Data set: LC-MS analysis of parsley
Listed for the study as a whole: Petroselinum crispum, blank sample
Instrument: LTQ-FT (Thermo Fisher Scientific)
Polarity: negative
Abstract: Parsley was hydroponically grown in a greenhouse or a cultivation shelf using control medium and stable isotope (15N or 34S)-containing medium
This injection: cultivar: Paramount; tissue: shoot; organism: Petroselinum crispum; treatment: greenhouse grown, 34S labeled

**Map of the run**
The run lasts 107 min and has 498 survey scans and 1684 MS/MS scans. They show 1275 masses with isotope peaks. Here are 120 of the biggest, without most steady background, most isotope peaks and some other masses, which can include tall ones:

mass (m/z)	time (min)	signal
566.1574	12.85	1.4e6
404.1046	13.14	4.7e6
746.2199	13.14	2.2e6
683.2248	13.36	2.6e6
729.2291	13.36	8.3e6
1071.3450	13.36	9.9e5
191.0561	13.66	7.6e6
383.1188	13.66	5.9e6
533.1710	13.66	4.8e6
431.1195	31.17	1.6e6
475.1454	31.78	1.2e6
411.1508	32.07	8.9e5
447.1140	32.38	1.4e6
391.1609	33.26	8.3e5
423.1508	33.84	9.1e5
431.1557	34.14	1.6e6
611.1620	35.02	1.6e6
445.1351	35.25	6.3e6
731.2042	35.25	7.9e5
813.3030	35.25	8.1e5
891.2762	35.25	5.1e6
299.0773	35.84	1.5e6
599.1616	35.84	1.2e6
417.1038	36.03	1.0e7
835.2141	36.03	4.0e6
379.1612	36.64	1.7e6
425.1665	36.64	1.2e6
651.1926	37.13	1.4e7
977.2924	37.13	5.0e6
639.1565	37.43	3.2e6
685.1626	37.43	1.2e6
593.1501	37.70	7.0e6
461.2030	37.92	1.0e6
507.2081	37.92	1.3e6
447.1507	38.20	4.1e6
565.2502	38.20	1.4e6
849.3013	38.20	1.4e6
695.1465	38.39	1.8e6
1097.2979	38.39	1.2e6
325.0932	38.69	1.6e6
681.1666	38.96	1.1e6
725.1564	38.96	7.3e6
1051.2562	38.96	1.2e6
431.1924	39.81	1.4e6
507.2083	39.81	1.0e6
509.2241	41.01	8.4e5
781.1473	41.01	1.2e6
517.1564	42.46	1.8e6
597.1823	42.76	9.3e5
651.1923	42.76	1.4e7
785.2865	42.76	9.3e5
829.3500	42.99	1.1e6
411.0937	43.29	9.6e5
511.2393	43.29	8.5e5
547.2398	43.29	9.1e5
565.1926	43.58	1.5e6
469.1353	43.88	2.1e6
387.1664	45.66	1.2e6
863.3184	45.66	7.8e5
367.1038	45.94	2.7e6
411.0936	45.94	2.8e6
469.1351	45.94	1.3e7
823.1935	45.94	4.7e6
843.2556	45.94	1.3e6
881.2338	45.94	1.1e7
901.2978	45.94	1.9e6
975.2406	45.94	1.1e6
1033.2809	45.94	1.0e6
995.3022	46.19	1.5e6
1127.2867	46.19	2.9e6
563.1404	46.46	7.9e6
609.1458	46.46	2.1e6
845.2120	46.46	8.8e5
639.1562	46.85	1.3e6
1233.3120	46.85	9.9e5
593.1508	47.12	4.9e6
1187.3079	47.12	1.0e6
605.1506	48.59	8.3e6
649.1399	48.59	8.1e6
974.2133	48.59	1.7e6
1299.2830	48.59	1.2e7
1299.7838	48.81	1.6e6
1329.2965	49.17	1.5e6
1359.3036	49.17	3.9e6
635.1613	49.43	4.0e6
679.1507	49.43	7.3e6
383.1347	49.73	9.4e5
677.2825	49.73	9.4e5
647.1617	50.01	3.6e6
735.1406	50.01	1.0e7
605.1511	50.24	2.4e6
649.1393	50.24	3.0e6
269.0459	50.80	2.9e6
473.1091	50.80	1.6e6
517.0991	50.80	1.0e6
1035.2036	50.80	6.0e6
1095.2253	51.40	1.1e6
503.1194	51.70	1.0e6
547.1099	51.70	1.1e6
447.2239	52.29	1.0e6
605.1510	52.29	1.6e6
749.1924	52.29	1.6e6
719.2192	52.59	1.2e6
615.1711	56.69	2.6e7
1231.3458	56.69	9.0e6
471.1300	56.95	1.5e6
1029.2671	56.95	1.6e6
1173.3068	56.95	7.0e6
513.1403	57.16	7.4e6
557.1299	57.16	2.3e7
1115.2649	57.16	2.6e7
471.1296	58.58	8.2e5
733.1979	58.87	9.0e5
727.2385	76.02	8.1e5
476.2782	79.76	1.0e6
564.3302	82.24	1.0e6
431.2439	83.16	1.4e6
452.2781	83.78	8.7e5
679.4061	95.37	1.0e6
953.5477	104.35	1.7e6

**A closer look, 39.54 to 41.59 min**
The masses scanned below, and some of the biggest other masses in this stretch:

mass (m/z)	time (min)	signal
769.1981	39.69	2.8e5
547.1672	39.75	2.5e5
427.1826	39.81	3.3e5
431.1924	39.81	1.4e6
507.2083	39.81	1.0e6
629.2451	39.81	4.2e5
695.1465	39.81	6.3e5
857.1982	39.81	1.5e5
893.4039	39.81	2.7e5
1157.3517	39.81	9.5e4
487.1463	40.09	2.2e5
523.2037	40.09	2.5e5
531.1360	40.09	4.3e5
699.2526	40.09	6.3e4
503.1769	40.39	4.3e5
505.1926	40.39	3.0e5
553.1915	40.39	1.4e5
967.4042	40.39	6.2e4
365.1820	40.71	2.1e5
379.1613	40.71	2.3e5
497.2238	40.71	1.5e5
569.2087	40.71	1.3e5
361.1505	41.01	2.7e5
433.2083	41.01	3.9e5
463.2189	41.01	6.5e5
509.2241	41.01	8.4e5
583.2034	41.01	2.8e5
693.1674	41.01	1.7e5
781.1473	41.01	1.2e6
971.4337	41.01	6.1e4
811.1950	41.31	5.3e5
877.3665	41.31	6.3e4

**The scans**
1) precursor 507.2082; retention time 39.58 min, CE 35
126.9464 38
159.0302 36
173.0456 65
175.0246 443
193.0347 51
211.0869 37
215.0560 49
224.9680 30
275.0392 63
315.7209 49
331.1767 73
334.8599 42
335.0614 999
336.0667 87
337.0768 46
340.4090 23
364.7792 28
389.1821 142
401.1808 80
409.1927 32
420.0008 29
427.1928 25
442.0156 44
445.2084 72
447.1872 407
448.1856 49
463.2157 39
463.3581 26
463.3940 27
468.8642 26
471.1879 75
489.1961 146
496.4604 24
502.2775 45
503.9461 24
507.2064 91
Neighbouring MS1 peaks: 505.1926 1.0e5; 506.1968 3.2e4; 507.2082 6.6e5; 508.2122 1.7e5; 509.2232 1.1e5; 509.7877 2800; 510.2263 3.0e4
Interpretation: Composition C22H35O13-; not identified further. Estimated probability 0.96.
Fragment ions: 173.0456 C7H9O5-; 175.0246 C6H7O6-; 193.0347 C6H9O7-; 215.0560 C9H11O6-; 331.1767 C16H27O7- loss of C6H8O6; 335.0614 C12H15O11- loss of C10H20O2; 337.0768 C12H17O11- loss of C10H18O2; 389.1821 C18H29O9- loss of C4H6O4; 401.1808 C19H29O9- loss of C3H6O4; 445.2084 C21H33O10- loss of CH2O3; 447.1872 C20H31O11- loss of C2H4O2; 471.1879 C22H31O11- loss of 2 H2O; 489.1961 C22H33O12- loss of H2O; 507.2064 C22H35O13- precursor

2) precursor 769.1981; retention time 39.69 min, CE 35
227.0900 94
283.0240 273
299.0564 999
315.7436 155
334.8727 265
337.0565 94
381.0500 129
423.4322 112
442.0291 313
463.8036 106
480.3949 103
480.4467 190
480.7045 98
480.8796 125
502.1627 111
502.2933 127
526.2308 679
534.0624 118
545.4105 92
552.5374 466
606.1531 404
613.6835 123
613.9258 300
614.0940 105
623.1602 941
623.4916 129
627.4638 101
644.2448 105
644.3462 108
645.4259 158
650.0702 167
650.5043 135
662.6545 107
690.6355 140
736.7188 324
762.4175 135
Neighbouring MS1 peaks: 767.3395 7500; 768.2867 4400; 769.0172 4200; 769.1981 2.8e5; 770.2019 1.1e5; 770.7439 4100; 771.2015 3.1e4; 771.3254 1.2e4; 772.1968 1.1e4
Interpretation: Ion formula probably C37H37O18-. Much of the strong signal is not assigned to this ion.

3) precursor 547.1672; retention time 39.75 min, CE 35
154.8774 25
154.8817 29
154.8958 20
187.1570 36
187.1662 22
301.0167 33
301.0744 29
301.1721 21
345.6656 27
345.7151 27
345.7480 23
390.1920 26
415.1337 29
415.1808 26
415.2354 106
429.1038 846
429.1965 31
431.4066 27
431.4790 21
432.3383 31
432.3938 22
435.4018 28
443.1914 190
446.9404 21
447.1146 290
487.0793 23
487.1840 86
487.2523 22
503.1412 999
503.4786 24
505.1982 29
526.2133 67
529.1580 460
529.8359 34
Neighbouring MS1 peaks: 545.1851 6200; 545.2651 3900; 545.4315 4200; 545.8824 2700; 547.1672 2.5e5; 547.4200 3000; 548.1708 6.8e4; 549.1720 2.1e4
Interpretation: Losses from the precursor: H2O to 529.1580. Formula candidates: C26H32N2O7PS-, score 0.11. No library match.

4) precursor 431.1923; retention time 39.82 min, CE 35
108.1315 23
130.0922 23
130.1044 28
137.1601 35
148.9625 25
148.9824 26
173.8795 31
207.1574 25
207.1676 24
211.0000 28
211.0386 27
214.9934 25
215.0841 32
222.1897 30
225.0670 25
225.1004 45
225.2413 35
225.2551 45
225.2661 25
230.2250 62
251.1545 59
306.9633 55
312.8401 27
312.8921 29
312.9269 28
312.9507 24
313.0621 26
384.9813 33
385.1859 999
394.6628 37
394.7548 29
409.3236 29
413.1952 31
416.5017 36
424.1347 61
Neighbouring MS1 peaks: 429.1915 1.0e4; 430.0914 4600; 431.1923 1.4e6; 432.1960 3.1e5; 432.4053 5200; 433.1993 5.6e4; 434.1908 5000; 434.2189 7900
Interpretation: Ion formula probably C20H31O10-. Estimated probability 0.85.
Fragment ions: 385.1859 C19H29O8- loss of CH2O2

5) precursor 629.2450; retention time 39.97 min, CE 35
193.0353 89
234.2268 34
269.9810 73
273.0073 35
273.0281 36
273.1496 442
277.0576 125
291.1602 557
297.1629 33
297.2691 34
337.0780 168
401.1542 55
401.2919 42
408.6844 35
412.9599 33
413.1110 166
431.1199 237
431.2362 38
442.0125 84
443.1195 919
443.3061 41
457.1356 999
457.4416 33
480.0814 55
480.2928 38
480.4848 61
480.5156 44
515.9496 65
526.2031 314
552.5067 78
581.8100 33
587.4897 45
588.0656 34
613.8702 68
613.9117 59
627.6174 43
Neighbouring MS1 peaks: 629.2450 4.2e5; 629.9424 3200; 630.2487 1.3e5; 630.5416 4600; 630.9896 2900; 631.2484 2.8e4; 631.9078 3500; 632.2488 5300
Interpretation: Ion formula probably C29H41O15-. Estimated probability 0.87.
Fragment ions: 193.0353 C6H9O7-; 273.1496 C17H21O3-; 277.0576 C10H13O9-; 291.1602 C17H23O4-; 337.0780 C12H17O11-; 431.1199 C18H23O12- loss of C11H18O3; 443.1195 C19H23O12- loss of C10H18O3; 457.1356 C20H25O12- loss of C9H16O3

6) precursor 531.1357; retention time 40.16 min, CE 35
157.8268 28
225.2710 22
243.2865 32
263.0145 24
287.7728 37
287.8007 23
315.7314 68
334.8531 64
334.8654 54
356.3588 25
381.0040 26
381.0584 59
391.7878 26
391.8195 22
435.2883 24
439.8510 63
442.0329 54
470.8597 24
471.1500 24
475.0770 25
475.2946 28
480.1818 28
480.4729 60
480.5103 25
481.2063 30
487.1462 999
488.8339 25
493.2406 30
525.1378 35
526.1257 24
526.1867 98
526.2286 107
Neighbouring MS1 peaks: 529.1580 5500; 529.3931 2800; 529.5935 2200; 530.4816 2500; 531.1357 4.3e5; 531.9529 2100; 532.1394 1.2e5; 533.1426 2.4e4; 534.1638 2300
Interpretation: Losses from the precursor: CO2 to 487.1462. Formula candidates: C22H27O15-, score 0.21. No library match.

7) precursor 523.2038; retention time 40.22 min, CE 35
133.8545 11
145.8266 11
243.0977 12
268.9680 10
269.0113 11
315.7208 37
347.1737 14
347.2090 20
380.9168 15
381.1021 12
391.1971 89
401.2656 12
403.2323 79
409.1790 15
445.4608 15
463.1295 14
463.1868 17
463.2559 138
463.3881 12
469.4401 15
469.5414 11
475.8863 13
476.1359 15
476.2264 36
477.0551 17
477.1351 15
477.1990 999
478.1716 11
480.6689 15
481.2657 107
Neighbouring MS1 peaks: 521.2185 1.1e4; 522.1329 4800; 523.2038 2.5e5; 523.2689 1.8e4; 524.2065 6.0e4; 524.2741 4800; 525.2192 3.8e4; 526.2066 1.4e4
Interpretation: Ion formula probably C22H35O14-. This scan alone may not settle the call. Estimated probability 0.80.
Fragment ions: 391.1971 C18H31O9- loss of C4H4O5; 477.1990 C21H33O12- loss of CH2O2

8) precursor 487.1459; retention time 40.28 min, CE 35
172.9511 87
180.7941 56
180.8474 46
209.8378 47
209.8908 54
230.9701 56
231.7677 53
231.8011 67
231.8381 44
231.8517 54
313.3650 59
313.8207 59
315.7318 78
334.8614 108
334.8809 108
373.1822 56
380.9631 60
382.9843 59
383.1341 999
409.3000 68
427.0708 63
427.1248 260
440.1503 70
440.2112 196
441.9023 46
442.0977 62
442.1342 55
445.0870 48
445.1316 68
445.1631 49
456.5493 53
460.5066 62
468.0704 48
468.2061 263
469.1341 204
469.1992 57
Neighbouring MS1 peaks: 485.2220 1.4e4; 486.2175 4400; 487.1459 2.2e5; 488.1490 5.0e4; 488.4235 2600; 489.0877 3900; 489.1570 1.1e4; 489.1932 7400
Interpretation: Composition C21H27O13-; not identified further. Estimated probability 0.95.
Fragment ions: 383.1341 C18H23O9- loss of C3H4O4; 427.1248 C19H23O11- loss of C2H4O2; 469.1341 C21H25O12- loss of H2O

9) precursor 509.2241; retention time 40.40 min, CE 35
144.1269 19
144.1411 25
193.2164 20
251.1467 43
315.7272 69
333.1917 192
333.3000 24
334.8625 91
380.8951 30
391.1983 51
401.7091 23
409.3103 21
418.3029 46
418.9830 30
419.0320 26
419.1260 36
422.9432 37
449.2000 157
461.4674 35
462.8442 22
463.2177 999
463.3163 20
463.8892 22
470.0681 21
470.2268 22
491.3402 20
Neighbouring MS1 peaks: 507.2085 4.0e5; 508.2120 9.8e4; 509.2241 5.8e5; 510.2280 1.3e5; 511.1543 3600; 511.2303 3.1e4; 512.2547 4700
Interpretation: Ion formula probably C22H37O13-. Estimated probability 0.83.
Fragment ions: 333.1917 C16H29O7- loss of C6H8O6; 391.1983 C18H31O9- loss of C4H6O4; 463.2177 C21H35O11- loss of CH2O2

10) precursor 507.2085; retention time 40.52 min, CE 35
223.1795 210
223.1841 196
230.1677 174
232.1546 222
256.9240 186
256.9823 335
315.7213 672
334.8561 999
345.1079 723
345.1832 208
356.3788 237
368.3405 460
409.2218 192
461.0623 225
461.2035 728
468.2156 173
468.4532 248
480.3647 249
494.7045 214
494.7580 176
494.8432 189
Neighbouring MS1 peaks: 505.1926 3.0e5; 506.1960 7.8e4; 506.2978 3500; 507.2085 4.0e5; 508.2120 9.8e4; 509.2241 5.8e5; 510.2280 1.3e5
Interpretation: Ion formula probably C22H35O13-. This scan alone may not settle the call. Much of the strong signal is not assigned to this ion.

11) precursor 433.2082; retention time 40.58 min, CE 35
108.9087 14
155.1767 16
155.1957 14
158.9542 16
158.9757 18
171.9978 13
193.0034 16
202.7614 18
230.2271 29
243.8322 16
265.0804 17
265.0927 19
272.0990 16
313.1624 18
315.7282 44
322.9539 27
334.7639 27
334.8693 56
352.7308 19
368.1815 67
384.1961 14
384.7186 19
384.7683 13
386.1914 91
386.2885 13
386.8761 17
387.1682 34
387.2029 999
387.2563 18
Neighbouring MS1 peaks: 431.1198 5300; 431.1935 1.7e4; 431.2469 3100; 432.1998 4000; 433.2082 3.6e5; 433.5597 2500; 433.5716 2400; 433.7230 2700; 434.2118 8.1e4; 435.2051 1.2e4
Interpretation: Ion formula probably C20H33O10-. Estimated probability 0.77.
Fragment ions: 387.2029 C19H31O8- loss of CH2O2

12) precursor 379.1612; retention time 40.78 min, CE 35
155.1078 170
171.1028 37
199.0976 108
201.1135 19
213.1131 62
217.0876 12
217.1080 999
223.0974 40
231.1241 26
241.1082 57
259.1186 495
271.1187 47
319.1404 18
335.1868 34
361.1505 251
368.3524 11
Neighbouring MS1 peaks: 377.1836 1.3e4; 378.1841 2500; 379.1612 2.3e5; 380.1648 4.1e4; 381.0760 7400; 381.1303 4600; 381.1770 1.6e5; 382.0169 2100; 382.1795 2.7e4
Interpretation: Ion C16H27O10-, likely [M-H]- of C16H28O10; structure open. Estimated probability 0.98.
Fragment ions: 155.1078 C9H15O2-; 199.0976 C10H15O4- loss of C6H12O6; 213.1131 C11H17O4- loss of C5H10O6; 217.1080 C10H17O5- loss of C6H10O5; 241.1082 C12H17O5- loss of C4H10O5; 259.1186 C12H19O6- loss of C4H8O4; 271.1187 C13H19O6- loss of C3H8O4; 361.1505 C16H25O9- loss of H2O

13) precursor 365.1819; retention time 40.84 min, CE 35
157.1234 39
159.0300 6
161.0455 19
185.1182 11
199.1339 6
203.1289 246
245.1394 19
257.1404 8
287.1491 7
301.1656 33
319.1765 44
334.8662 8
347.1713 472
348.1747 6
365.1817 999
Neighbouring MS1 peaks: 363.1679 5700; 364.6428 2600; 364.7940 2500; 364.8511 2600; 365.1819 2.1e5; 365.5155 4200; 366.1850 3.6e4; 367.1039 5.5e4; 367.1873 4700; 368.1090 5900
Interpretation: Composition C16H29O9-; not identified further. Estimated probability 0.99.
Fragment ions: 157.1234 C9H17O2-; 203.1289 C10H19O4- loss of C6H10O5; 245.1394 C12H21O5- loss of C4H8O4; 301.1656 C15H25O6- loss of CH2O2 + H2O; 319.1765 C15H27O7- loss of CH2O2; 347.1713 C16H27O8- loss of H2O; 365.1817 C16H29O9- precursor

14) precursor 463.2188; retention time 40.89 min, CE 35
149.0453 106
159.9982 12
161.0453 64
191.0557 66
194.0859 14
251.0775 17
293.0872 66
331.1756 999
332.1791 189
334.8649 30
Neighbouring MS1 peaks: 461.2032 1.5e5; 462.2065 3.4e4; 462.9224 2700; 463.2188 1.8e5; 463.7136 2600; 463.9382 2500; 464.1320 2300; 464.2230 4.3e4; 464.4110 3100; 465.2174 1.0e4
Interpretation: This mass peaks at the same time as that of scan 9, whose fragments include this mass, so it may be a piece formed before the scan. Without that clue: Ion C21H35O11-, likely [M-H]- of C21H36O11; structure open. Estimated probability 0.98.
Fragment ions: 149.0453 C5H9O5-; 161.0453 C6H9O5-; 191.0557 C7H11O6-; 293.0872 C11H17O9- loss of C10H18O2; 331.1756 C16H27O7- loss of C5H8O4
Ranked candidates for C21H36O11 [M-H]-: 5% C=CC(C)(CCC=C(C)CO)OC1OC(COC2OCC(O)C(O)C2O)C(O)C(O)C1O; 5% CC1(C)C2CC(OC3OC(COC4OCC(O)(CO)C4O)C(O)C(O)C3O)C1(C)CC2O; 90% other

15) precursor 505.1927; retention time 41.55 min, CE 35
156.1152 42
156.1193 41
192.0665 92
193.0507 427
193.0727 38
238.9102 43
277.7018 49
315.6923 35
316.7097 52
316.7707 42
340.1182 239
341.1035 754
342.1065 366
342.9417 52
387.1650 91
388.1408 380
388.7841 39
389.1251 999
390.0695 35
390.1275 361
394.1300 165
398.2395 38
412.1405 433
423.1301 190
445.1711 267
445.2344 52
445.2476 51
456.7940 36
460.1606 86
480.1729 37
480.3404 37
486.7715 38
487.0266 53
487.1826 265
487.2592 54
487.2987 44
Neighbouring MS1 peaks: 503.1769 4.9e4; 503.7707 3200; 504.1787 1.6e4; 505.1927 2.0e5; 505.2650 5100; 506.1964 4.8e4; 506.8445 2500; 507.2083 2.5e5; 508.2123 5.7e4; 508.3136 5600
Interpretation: Losses from the precursor: H2O to 487.1826, C2H4O2 to 445.1711. Formula candidates: C23H29N4O9-, score 0.13. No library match.

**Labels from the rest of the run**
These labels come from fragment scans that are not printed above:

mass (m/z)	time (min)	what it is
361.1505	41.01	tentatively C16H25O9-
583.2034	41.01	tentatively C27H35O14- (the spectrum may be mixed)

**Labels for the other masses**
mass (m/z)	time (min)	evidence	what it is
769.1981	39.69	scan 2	tentatively C37H37O18- (the spectrum may be mixed)
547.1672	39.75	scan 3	no label
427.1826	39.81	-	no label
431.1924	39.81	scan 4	tentatively C20H31O10-
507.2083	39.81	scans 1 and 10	C22H35O13-
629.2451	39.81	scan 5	tentatively C29H41O15-
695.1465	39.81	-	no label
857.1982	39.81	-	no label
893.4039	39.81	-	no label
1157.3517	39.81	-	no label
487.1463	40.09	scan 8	C21H27O13-
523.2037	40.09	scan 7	tentatively C22H35O14-
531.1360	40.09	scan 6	no label
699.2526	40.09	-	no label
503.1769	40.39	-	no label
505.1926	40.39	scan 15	no label
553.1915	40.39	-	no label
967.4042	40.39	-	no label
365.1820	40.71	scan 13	C16H29O9-
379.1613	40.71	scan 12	probably C16H28O10 [M-H]-
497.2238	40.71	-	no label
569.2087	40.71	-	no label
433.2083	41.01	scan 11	tentatively C20H33O10-
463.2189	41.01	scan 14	probably C21H36O11 [M-H]-
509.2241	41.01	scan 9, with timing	probably [M+HCOO]- of the molecule that gives 463.2189 (C21H36O11)
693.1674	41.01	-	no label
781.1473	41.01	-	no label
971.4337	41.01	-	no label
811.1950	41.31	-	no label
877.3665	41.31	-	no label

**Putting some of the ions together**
- At 41.01 min, 2 masses probably come from one molecule, C21H36O11: 463.2189 [M-H]- and 509.2241 [M+HCOO]-.